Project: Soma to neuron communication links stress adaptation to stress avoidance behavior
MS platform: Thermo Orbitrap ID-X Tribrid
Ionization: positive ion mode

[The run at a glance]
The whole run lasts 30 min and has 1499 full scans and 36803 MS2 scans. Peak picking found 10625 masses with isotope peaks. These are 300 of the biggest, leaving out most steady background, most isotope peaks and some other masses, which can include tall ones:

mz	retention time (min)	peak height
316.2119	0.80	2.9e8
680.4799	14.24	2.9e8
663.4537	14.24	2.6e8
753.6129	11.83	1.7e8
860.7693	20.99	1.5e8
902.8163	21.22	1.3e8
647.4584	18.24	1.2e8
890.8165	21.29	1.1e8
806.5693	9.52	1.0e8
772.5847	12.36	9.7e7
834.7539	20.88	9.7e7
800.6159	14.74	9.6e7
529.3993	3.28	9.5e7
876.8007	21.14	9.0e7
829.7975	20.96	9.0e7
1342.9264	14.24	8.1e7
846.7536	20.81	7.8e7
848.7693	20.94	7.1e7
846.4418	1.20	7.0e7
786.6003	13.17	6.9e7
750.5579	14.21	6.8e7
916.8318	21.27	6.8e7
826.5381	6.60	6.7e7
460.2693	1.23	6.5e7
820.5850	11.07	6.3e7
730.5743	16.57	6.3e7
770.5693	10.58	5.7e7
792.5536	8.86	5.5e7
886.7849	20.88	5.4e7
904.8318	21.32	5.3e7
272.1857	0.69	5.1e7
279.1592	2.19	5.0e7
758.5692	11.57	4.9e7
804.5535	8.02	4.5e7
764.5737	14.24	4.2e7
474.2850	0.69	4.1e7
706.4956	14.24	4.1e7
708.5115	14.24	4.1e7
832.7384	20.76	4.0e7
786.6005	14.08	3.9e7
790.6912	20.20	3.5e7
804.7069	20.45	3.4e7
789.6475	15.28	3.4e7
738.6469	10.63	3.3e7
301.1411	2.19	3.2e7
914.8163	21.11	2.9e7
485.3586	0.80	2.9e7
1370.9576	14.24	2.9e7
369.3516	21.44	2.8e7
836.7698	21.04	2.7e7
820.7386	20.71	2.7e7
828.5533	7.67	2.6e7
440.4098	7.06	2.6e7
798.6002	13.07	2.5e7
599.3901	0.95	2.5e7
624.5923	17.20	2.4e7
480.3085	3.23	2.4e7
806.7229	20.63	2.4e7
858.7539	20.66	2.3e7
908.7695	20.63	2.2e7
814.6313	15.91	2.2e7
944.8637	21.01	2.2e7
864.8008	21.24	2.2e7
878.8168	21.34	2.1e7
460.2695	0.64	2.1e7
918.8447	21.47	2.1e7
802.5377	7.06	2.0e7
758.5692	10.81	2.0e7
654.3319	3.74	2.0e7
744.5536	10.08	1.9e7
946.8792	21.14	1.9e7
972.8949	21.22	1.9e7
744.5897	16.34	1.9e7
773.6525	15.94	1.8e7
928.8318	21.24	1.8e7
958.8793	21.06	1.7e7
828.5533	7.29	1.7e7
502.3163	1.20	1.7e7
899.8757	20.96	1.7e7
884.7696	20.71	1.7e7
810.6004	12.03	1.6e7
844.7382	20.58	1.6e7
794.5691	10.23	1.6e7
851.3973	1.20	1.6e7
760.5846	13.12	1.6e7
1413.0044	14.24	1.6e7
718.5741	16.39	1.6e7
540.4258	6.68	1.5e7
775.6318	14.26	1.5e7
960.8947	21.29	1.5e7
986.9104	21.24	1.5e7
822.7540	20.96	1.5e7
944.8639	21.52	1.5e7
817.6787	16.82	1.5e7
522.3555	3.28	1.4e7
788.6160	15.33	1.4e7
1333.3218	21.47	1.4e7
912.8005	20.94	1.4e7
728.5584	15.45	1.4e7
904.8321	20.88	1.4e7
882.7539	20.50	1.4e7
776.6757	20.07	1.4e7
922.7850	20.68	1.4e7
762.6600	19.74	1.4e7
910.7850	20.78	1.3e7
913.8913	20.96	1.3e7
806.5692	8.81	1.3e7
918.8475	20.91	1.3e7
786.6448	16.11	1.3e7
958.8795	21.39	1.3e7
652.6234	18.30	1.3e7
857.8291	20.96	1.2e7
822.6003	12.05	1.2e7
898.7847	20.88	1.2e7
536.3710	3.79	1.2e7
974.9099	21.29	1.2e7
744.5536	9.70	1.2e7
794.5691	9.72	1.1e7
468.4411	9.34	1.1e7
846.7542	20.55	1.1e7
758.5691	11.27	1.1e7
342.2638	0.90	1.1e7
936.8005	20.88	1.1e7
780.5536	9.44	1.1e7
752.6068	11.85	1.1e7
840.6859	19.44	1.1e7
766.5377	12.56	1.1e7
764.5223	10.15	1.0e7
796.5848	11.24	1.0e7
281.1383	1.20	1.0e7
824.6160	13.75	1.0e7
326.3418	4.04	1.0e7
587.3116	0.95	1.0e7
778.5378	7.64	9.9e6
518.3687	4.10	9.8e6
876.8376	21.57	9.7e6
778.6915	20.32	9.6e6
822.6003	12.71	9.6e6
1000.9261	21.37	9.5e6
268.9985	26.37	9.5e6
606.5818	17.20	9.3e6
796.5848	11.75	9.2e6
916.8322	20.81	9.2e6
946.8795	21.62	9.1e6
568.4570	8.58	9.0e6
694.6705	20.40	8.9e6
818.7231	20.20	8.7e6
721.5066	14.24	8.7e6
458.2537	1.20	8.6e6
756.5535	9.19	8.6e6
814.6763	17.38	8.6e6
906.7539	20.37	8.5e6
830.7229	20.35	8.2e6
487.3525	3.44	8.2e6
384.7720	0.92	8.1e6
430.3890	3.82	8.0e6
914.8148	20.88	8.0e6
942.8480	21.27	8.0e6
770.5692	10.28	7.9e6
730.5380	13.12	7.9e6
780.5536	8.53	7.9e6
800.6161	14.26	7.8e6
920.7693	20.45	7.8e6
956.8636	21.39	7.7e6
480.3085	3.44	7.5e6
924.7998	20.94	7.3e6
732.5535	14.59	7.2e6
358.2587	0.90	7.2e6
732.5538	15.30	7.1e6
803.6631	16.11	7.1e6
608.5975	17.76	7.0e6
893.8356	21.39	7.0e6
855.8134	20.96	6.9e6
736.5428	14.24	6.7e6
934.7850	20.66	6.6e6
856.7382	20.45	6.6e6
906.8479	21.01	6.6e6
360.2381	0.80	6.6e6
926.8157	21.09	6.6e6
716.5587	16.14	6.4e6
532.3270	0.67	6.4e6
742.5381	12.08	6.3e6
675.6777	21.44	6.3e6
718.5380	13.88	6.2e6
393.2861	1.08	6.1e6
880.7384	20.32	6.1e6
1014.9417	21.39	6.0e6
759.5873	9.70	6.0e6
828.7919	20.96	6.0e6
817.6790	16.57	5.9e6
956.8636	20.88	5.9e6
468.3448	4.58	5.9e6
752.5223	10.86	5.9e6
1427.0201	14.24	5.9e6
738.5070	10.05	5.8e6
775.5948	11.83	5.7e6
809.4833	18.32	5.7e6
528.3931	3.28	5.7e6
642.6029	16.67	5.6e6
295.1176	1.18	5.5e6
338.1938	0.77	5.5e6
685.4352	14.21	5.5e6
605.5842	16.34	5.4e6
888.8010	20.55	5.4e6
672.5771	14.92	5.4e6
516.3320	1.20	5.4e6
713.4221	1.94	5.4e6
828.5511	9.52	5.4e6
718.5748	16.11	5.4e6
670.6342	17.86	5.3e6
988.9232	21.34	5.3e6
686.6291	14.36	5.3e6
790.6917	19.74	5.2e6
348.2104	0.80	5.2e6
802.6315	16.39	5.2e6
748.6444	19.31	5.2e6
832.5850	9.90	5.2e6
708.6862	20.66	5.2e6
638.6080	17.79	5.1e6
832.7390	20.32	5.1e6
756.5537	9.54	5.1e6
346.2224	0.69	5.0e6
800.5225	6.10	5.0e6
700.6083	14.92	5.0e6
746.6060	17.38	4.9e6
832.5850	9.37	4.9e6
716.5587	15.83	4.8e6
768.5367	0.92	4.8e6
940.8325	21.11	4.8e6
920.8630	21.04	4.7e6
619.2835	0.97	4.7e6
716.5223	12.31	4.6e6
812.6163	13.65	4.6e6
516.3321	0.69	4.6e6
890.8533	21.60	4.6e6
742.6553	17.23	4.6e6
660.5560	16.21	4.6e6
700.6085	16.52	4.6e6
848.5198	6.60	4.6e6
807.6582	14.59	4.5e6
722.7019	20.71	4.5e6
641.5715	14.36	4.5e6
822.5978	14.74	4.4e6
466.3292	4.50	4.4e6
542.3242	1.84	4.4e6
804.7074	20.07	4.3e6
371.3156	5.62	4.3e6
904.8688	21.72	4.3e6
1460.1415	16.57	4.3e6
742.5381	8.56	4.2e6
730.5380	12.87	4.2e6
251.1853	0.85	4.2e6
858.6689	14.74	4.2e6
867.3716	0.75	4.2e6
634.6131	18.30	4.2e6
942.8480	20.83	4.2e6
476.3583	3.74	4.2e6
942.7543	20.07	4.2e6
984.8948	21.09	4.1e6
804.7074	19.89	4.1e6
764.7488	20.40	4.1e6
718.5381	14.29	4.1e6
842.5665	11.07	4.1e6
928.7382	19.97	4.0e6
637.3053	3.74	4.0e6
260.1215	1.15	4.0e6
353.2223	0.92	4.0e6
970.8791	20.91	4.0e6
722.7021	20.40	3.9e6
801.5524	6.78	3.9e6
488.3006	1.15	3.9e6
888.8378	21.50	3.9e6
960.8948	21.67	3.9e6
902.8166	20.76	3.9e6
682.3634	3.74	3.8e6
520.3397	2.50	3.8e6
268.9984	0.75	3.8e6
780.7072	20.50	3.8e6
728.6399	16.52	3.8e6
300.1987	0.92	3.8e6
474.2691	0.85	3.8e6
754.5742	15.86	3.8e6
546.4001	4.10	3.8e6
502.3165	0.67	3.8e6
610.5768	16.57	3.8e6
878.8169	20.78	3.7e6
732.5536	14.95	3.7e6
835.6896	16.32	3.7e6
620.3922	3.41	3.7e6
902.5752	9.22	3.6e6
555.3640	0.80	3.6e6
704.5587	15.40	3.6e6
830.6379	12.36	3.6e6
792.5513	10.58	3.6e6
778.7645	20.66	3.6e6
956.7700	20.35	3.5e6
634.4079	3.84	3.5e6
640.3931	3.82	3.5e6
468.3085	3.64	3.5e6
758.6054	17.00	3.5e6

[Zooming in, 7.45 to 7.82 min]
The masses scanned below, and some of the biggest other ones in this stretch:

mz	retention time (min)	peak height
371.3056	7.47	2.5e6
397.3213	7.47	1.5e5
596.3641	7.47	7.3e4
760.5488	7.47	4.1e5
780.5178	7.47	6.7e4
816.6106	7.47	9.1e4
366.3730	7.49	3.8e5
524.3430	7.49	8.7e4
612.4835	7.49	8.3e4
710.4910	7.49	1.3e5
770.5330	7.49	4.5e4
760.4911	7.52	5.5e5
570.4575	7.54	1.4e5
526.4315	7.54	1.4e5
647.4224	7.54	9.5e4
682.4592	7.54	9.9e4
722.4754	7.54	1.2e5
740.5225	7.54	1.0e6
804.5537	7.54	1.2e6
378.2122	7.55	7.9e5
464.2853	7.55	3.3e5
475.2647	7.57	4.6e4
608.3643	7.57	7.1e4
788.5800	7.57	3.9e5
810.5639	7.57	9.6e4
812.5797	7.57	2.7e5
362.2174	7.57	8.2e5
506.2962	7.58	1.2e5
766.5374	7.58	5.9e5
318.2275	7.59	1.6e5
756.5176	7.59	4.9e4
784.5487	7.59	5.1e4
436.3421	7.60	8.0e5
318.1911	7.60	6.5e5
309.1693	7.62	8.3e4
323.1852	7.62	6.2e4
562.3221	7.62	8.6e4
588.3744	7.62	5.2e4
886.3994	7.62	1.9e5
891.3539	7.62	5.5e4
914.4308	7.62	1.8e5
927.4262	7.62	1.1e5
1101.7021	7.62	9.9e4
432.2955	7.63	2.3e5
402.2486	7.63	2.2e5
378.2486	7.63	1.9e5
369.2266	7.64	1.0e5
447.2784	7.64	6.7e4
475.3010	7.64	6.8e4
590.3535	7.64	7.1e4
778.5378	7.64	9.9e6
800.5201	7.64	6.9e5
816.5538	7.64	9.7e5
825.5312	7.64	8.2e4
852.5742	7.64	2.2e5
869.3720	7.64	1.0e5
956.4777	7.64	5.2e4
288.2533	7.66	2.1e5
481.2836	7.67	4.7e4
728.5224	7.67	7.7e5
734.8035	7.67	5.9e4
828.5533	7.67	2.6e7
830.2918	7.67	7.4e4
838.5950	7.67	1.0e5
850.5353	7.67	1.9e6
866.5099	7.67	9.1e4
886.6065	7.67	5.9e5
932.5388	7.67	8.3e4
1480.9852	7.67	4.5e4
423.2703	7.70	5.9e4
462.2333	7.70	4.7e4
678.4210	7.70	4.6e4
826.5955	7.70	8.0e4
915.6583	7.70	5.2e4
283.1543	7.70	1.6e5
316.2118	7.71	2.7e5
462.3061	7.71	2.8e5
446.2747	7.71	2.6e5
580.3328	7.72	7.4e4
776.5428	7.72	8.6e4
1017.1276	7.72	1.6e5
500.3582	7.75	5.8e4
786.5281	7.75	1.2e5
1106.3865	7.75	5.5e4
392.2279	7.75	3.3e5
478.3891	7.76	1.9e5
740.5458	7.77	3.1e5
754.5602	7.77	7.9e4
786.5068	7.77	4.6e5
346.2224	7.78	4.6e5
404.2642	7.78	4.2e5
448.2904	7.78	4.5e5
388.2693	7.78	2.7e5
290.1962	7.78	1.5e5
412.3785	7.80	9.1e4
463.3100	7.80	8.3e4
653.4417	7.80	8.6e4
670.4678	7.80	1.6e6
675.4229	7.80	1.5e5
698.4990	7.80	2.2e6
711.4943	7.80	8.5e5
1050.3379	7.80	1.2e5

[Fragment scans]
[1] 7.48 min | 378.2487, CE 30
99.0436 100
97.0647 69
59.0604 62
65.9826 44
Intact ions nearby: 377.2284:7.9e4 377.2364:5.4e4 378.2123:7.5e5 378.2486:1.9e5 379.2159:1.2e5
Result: Ion formula C18H36NO7+; adduct and structure open. This scan alone may not settle the call. The spectrum may be mixed.
Peak assignments: 97.0647: C6H9O+; 99.0436: C5H7O2+

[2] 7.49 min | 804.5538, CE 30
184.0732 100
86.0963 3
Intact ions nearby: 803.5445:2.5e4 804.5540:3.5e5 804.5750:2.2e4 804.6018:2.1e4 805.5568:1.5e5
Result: [M+H]+ of PC 38:7, C46H78NO8P.
Peak assignments: 184.0732: C5H15NO4P+

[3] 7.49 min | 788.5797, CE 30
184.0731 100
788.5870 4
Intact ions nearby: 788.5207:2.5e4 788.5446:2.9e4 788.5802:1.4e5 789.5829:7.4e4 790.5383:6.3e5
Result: Likely formula C43H82NO9P ([M+H]+, ion C43H83NO9P+).
Peak assignments: 184.0731: C5H15NO4P+; 788.5870: C43H83NO9P+ (precursor)

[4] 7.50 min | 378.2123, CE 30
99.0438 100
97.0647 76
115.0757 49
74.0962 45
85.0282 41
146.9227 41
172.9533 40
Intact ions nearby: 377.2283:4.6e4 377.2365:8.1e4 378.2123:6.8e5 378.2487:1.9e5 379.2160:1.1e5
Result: Ion formula C17H32NO8+; adduct and structure open. This scan alone may not settle the call.
Peak assignments: 74.0962: C4H12N+; 85.0282: C4H5O2+; 97.0647: C6H9O+; 99.0438: C5H7O2+; 115.0757: C6H11O2+

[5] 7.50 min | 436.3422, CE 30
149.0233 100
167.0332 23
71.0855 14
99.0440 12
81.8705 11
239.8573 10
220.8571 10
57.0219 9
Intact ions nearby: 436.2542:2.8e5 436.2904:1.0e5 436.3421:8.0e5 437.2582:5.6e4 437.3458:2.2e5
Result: Likely formula C26H42O4 ([M+NH4]+, ion C26H46NO4+). Likely class: Benzene and substituted derivatives.
Chance of each structure for C26H42O4 [M+NH4]+: Dinonyl phthalate, CCCCCCCCCOC(=O)c1ccccc1C(=O)OCCCCCCCCC (0.11); Octyl decyl phthalate, CCCCCCCCCCOC(=O)c1ccccc1C(=O)OCCCCCCCC (0.05); 1-O-heptyl 2-O-undecyl benzene-1,2-dicarboxylate, CCCCCCCCCCCOC(=O)c1ccccc1C(=O)OCCCCCCC (0.04); bis(2-ethylheptyl) benzene-1,2-dicarboxylate, CCCCCC(CC)COC(=O)c1ccccc1C(=O)OCC(CC)CCCCC (0.03); something else (0.77)
Peak assignments: 71.0855: C5H11+; 99.0440: C5H7O2+; 149.0233: C8H5O3+; 167.0332: C8H7O4+

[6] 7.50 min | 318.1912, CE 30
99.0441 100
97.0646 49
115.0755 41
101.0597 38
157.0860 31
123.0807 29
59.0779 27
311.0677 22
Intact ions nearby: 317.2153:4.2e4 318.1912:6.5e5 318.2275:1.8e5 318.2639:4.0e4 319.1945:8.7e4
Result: Tentative composition C15H28NO6+.
Peak assignments: 97.0646: C6H9O+; 99.0441: C5H7O2+; 101.0597: C5H9O2+; 115.0755: C6H11O2+; 123.0807: C8H11O+; 157.0860: C8H13O3+

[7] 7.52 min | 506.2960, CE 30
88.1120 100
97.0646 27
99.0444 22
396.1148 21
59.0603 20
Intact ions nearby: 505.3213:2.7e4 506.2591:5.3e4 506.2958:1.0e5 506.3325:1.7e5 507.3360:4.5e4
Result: Small ions: 97.0646 C6H9O+, 88.1120 C5H14N+, 59.0603 C2H7N2+. Formula: undetermined. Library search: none. The spectrum may be mixed.

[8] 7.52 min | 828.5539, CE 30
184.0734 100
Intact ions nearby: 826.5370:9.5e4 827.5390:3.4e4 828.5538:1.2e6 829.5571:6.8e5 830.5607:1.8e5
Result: Likely formula C48H78NO8P ([M+H]+, ion C48H79NO8P+). Likely class: Glycerophospholipids.
Peak assignments: 184.0734: C5H15NO4P+

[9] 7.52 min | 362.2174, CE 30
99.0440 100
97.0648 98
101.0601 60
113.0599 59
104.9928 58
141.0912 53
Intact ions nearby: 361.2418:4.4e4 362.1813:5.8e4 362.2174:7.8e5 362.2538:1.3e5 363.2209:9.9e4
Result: Ion formula C17H32NO7+; adduct and structure open.
Chance of each structure for C17H28O7 [M+NH4]+: [6-oxo-6-(2-prop-2-enoyloxyethoxy)hexyl] 6-hydroxyhexanoate, C=CC(=O)OCCOC(=O)CCCCCOC(=O)CCCCCO (0.11); C=CC(=O)OCCCOC(C1COC(C)(C)O1)C1COC(C)(C)O1 (0.04); something else (0.85)
Peak assignments: 97.0648: C6H9O+; 99.0440: C5H7O2+; 101.0601: C5H9O2+; 113.0599: C6H9O2+; 141.0912: C8H13O2+

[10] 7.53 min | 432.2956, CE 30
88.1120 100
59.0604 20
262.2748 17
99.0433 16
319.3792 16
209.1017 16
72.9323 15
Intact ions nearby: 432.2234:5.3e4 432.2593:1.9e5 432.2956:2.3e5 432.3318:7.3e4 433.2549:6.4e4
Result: Tentative composition C22H42NO7+. This scan alone may not settle the call. The spectrum may be mixed.
Peak assignments: 88.1120: C5H14N+; 99.0433: C5H7O2+; 209.1017: C8H17O6+

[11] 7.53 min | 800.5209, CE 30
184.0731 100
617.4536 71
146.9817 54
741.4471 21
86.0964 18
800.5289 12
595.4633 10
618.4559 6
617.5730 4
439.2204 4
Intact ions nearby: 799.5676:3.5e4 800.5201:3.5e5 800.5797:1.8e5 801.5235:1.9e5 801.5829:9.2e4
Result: Ion formula C44H76NNaO8P+; adduct and structure open. Likely class: Glycerophospholipids.
Peak assignments: 86.0964: C5H12N+; 146.9817: C2H5NaO4P+; 741.4471: C41H67NaO8P+ loss of C3H9N

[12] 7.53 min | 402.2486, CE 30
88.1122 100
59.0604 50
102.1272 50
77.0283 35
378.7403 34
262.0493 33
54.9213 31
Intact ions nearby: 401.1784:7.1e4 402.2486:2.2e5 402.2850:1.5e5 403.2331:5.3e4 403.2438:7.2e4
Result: Tentative composition C20H36NO7+. This ion alone may not settle the call. Some main peaks are unassigned, so the spectrum may be mixed. The spectrum may be mixed.

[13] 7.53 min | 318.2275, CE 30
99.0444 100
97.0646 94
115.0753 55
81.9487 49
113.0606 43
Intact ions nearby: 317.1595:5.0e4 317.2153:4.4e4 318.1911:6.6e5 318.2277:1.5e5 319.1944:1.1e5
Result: Tentative composition C16H32NO5+. The spectrum may be mixed.
Peak assignments: 97.0646: C6H9O+; 99.0444: C5H7O2+; 115.0753: C6H11O2+

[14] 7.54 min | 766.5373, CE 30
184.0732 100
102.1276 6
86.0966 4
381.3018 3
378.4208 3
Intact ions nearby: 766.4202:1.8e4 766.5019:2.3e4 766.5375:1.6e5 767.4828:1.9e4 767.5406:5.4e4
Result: Ion formula C43H77NO8P+; adduct and structure open. Likely class: Glycerophospholipids.
Peak assignments: 86.0966: C5H12N+; 102.1276: C6H16N+; 184.0732: C5H15NO4P+

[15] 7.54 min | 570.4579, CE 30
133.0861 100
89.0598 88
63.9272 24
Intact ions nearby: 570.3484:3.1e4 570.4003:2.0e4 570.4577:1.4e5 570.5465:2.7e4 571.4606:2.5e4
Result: Likely formula C29H60O9 ([M+NH4]+, ion C29H64NO9+). Likely class: Organooxygen compounds. This scan alone may not settle the call.
Chance of each structure for C29H60O9 [M+NH4]+: CCCCCCCCCCCCCOCCOCCOCCOCCOCCOCCOCCOCCO (0.29); CC(C)CCCCCCCCCCOCCOCCOCCOCCOCCOCCOCCOCCO (0.04); CCCCCCCCCCCCOCC(C)OCCOCCOCCOCCOCCOCCOCCO (0.03); something else (0.64)
Peak assignments: 89.0598: C4H9O2+; 133.0861: C6H13O3+

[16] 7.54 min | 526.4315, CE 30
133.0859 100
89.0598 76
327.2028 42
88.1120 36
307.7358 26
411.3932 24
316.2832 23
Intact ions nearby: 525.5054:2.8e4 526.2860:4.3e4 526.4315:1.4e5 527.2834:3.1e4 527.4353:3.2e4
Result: Ion formula C27H60NO8+; adduct and structure open. Likely class: Organooxygen compounds.

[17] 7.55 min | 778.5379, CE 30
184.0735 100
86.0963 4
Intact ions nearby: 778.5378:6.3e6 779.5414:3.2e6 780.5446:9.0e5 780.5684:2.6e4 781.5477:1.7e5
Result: Likely formula C44H76NO8P ([M+H]+, ion C44H77NO8P+). Likely class: Glycerophospholipids.
Peak assignments: 184.0735: C5H15NO4P+

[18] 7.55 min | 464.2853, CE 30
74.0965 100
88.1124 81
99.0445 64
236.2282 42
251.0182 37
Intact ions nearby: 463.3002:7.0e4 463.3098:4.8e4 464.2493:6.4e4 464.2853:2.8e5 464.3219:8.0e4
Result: Tentative composition C22H42NO9+. This ion alone may not settle the call.
Peak assignments: 74.0965: C4H12N+; 88.1124: C5H14N+; 99.0445: C5H7O2+

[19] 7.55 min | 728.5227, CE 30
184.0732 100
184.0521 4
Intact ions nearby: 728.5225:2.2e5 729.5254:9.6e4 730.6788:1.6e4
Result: Likely formula C40H74NO8P ([M+H]+, ion C40H75NO8P+). Likely class: Glycerophospholipids.
Peak assignments: 184.0732: C5H15NO4P+

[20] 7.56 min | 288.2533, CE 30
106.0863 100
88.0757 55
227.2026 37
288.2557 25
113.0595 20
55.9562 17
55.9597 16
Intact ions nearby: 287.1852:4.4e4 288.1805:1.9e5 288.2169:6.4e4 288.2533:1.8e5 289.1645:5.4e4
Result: Lauryl diethanolamide, CCCCCCCCCCCC(=O)N(CCO)CCO or a close isomer (C16H33NO3, [M+H]+). Likely class: Fatty Acyls.
Chance of each structure for C16H33NO3 [M+H]+: Lauryl diethanolamide, CCCCCCCCCCCC(=O)N(CCO)CCO (0.16); something else (0.84)
Peak assignments: 88.0757: C4H10NO+; 106.0863: C4H12NO2+; 113.0595: C6H9O2+; 288.2557: C16H34NO3+ (precursor)

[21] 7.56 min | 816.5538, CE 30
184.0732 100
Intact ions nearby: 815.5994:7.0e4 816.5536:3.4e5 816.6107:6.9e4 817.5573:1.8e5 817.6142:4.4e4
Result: Ion formula C47H79NO8P+; adduct and structure open. Likely class: Glycerophospholipids.
Peak assignments: 184.0732: C5H15NO4P+

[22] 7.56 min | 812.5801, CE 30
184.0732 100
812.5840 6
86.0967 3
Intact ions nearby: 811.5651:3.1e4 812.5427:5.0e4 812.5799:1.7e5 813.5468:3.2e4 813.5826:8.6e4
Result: Tentative composition C45H83NO9P+.
Peak assignments: 184.0732: C5H15NO4P+; 812.5840: C45H83NO9P+ (precursor)

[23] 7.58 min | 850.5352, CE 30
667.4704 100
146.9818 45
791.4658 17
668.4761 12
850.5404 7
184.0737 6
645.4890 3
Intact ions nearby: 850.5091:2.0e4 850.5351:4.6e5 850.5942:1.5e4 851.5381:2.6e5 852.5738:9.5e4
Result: Appears at about the same time as scan 8, and the two masses fit one molecule, C48H78NO8P, as [M+H]+ there and [M+Na]+ here. So this ion is probably C48H78NNaO8P+.
Peak assignments: 146.9818: C2H5NaO4P+; 850.5404: C48H78NNaO8P+ (precursor)

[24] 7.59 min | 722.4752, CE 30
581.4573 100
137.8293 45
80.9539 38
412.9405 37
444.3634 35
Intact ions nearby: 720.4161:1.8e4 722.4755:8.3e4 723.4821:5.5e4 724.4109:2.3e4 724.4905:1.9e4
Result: phosphatidylethanolamine; PE 35:6; C40H68NO8P; [M+H]+.
Peak assignments: 581.4573: C34H64NO4P+•

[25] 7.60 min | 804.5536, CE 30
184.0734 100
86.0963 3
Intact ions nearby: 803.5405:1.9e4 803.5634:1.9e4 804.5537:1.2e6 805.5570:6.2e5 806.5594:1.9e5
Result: [M+H]+ of PC 38:7, C46H78NO8P.
Peak assignments: 184.0734: C5H15NO4P+

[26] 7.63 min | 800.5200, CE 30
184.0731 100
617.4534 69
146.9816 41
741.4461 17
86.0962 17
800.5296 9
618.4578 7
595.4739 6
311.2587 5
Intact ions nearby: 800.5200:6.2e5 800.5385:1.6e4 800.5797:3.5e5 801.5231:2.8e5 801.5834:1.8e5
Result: Elutes with scan 17, and together they fit one molecule, C44H76NO8P, as [M+H]+ there and [M+Na]+ here. That would make the ion C44H76NNaO8P+.
Peak assignments: 86.0962: C5H12N+; 146.9816: C2H5NaO4P+; 741.4461: C41H67NaO8P+ loss of C3H9N

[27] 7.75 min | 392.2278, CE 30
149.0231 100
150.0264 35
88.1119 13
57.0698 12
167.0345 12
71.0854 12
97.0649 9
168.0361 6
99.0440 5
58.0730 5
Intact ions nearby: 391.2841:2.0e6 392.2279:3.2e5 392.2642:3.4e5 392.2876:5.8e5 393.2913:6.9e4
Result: Tentative composition C18H34NO8+. The call may need more than this one scan. The spectrum may be mixed.
Peak assignments: 57.0698: C4H9+; 71.0854: C5H11+; 97.0649: C6H9O+; 99.0440: C5H7O2+; 149.0231: C8H5O3+; 167.0345: C8H7O4+

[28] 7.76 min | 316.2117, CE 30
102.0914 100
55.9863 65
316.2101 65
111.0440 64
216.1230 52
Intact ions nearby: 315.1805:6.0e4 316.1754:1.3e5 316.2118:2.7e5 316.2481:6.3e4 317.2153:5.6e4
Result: Tentative composition C16H30NO5+. This scan alone may not settle the call.
Peak assignments: 102.0914: C5H12NO+; 111.0440: C6H7O2+; 216.1230: C10H18NO4+; 316.2101: C16H30NO5+ (precursor)

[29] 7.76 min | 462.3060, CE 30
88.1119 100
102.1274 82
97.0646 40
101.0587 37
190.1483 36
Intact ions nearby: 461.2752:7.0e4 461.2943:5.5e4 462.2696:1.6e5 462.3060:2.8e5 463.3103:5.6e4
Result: Tentative composition C23H44NO8+. This ion alone may not settle the call.
Peak assignments: 88.1119: C5H14N+; 97.0646: C6H9O+; 101.0587: C5H9O2+; 102.1274: C6H16N+

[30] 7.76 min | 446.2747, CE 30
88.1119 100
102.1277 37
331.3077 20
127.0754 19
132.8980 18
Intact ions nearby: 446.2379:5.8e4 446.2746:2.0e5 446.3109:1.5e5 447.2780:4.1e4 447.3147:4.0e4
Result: Small ions: 127.0754 C7H11O2+, 102.1277 C6H16N+, 88.1119 C5H14N+. Tentative formulas, best first: C22H40NO8+ 0.72. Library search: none. The spectrum may be mixed.

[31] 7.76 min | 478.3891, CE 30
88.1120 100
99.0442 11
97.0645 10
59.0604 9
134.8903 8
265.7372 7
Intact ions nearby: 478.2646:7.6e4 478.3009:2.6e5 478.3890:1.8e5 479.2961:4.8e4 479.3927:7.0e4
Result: Tentative composition C29H52NO4+. The spectrum may be mixed.
Peak assignments: 88.1120: C5H14N+; 97.0645: C6H9O+; 99.0442: C5H7O2+

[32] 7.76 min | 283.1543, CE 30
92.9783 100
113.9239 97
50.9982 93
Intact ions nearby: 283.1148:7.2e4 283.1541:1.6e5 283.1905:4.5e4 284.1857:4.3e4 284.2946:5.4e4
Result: Tentative composition C15H23O5+. May be an in-source fragment. Some main peaks are unassigned, so the spectrum may be mixed. The spectrum may be mixed.

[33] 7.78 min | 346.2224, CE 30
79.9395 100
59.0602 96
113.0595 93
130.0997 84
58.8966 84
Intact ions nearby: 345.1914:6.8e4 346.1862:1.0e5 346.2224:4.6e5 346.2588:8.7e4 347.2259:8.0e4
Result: Tentative composition C17H32NO6+. This scan alone may not settle the call. Some main peaks are unassigned, so the spectrum may be mixed.

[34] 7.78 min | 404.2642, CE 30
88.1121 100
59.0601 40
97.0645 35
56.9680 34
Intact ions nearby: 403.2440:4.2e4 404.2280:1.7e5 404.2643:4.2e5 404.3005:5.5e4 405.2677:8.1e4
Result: Tentative composition C20H38NO7+. This scan alone may not settle the call.
Peak assignments: 88.1121: C5H14N+; 97.0645: C6H9O+

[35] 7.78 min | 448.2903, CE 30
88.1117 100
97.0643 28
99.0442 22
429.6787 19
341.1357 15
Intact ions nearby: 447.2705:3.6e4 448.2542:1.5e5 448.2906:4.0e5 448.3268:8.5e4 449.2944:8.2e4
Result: Tentative formulas, best first: C22H42NO8+ 0.85. Assuming C22H42NO8+: assigned product ions: 99.0442 C5H7O2+, 97.0643 C6H9O+. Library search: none.

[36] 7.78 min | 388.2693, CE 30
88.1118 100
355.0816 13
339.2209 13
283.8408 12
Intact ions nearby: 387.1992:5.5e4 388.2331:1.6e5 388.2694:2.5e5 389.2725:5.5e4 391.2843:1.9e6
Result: Tentative composition C20H38NO6+. The spectrum may be mixed.
Peak assignments: 88.1118: C5H14N+

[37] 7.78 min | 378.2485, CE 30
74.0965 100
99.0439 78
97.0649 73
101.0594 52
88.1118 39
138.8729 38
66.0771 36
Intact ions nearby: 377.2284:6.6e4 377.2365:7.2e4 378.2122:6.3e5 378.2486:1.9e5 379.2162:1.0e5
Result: Tentative composition C18H36NO7+. The spectrum may be mixed.
Chance of each structure for C18H32O7 [M+NH4]+: C#CCOCCOCCOCCOCCOCCC(=O)OC(C)(C)C (0.15); something else (0.85)
Peak assignments: 74.0965: C4H12N+; 88.1118: C5H14N+; 97.0649: C6H9O+; 99.0439: C5H7O2+; 101.0594: C5H9O2+

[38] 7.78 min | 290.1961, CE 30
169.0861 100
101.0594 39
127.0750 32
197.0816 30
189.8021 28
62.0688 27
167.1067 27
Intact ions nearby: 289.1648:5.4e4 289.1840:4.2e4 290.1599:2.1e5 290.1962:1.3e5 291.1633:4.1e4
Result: Tentative composition C14H28NO5+. This ion alone may not settle the call. Some main peaks are unassigned, so the spectrum may be mixed. The spectrum may be mixed.

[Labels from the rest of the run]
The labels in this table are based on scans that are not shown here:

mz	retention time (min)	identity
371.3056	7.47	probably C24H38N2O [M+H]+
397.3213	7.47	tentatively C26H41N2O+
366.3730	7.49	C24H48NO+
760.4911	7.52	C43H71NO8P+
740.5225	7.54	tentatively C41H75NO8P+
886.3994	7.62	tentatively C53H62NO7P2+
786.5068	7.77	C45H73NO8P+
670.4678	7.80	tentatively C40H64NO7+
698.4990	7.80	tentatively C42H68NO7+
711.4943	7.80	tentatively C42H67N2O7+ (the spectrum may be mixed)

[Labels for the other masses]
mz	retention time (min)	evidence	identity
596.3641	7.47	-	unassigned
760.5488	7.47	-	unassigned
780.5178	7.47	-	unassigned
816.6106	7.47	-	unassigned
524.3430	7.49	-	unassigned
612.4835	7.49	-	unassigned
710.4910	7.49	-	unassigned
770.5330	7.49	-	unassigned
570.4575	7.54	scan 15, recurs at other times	probably C29H60O9 [M+NH4]+ (perhaps background, or a peak's tail)
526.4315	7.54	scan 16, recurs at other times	C27H60NO8+ (perhaps background, or a peak's tail)
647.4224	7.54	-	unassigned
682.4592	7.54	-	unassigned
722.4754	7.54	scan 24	PE 35:6, C40H68NO8P [M+H]+
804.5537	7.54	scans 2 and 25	PC 38:7, C46H78NO8P [M+H]+
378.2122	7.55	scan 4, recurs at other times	probably C17H32NO8+ (perhaps background, or a peak's tail)
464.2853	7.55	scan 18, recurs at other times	tentatively C22H42NO9+ (perhaps background, or a peak's tail)
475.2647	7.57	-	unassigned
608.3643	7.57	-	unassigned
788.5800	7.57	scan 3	probably C43H82NO9P [M+H]+
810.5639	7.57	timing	probably [M+Na]+ of the molecule that gives 788.5800 (C43H82NO9P)
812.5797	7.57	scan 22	tentatively C45H83NO9P+
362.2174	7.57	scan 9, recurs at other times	C17H32NO7+ (perhaps background, or a peak's tail)
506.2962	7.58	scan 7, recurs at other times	unassigned (perhaps background, or a peak's tail)
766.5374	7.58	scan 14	C43H77NO8P+
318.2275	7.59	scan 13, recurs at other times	tentatively C16H32NO5+ (the spectrum may be mixed) (perhaps background, or a peak's tail)
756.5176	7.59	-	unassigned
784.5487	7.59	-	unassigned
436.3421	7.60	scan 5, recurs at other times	probably C26H42O4 [M+NH4]+ (perhaps background, or a peak's tail)
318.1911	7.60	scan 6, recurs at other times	tentatively C15H28NO6+ (perhaps background, or a peak's tail)
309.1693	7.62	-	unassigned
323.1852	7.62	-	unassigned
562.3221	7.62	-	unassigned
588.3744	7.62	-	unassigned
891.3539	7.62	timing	probably [M+Na]+ of the molecule that gives 886.3994 (tentatively C53H58O7P2)
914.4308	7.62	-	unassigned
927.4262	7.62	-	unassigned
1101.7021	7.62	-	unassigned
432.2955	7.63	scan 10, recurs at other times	tentatively C22H42NO7+ (the spectrum may be mixed) (perhaps background, or a peak's tail)
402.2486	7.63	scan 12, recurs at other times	tentatively C20H36NO7+ (the spectrum may be mixed) (perhaps background, or a peak's tail)
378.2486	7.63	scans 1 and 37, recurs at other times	probably C18H36NO7+ (the spectrum may be mixed) (perhaps background, or a peak's tail)
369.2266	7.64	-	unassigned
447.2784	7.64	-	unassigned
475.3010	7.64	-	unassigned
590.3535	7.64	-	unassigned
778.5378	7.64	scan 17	probably C44H76NO8P [M+H]+
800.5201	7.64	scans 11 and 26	C44H76NNaO8P+
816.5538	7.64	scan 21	C47H79NO8P+
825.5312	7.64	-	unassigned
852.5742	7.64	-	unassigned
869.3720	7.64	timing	probably [M+H]+ of the molecule that gives 886.3994 (tentatively C53H58O7P2)
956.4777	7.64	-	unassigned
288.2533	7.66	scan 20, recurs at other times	Lauryl diethanolamide or an isomer, C16H33NO3 [M+H]+, usually a lab contaminant (perhaps background, or a peak's tail)
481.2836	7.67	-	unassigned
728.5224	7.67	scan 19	probably C40H74NO8P [M+H]+
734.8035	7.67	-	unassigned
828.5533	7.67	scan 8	probably C48H78NO8P [M+H]+
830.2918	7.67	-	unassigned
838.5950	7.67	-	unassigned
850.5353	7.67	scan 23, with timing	probably [M+Na]+ of the molecule that gives 828.5533 (C48H78NO8P)
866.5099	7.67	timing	probably [M+K]+ of the molecule that gives 828.5533 (C48H78NO8P)
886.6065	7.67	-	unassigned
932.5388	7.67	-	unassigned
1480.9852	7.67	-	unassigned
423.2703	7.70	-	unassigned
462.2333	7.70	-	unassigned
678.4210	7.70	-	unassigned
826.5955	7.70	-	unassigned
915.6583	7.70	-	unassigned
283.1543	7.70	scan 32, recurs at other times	tentatively C15H23O5+ (the spectrum may be mixed) (perhaps background, or a peak's tail)
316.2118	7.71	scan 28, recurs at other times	tentatively C16H30NO5+ (perhaps background, or a peak's tail)
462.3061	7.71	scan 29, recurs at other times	tentatively C23H44NO8+ (perhaps background, or a peak's tail)
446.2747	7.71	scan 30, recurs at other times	unassigned (perhaps background, or a peak's tail)
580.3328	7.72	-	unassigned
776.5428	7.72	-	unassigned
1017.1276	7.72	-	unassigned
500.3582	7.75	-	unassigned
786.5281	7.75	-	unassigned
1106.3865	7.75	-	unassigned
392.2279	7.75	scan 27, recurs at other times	tentatively C18H34NO8+ (the spectrum may be mixed) (perhaps background, or a peak's tail)
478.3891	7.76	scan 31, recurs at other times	tentatively C29H52NO4+ (the spectrum may be mixed) (perhaps background, or a peak's tail)
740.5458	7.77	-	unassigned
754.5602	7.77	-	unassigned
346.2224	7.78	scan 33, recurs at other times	tentatively C17H32NO6+ (the spectrum may be mixed) (perhaps background, or a peak's tail)
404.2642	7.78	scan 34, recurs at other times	tentatively C20H38NO7+ (perhaps background, or a peak's tail)
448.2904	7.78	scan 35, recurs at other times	unassigned (perhaps background, or a peak's tail)
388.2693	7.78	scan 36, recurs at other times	tentatively C20H38NO6+ (the spectrum may be mixed) (perhaps background, or a peak's tail)
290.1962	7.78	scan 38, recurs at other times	tentatively C14H28NO5+ (the spectrum may be mixed) (perhaps background, or a peak's tail)
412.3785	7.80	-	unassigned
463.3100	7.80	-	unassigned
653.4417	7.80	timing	probably [M+H]+ of the molecule that gives 670.4678 (tentatively C40H60O7)
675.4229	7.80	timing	probably [M+Na]+ of the molecule that gives 670.4678 (tentatively C40H60O7)
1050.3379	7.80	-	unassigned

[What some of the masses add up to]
- At 7.57 min, 2 masses probably come from one molecule, C43H82NO9P: 788.5800 [M+H]+ and 810.5639 [M+Na]+.
- At 7.62 min, 3 masses probably come from one molecule, C53H58O7P2: 886.3994 [M+NH4]+, 869.3720 [M+H]+ and 891.3539 [M+Na]+.
- At 7.67 min, 3 masses probably come from one molecule, C48H78NO8P: 828.5533 [M+H]+, 850.5353 [M+Na]+ and 866.5099 [M+K]+.
- At 7.80 min, 3 masses probably come from one molecule, C40H60O7: 670.4678 [M+NH4]+, 653.4417 [M+H]+ and 675.4229 [M+Na]+.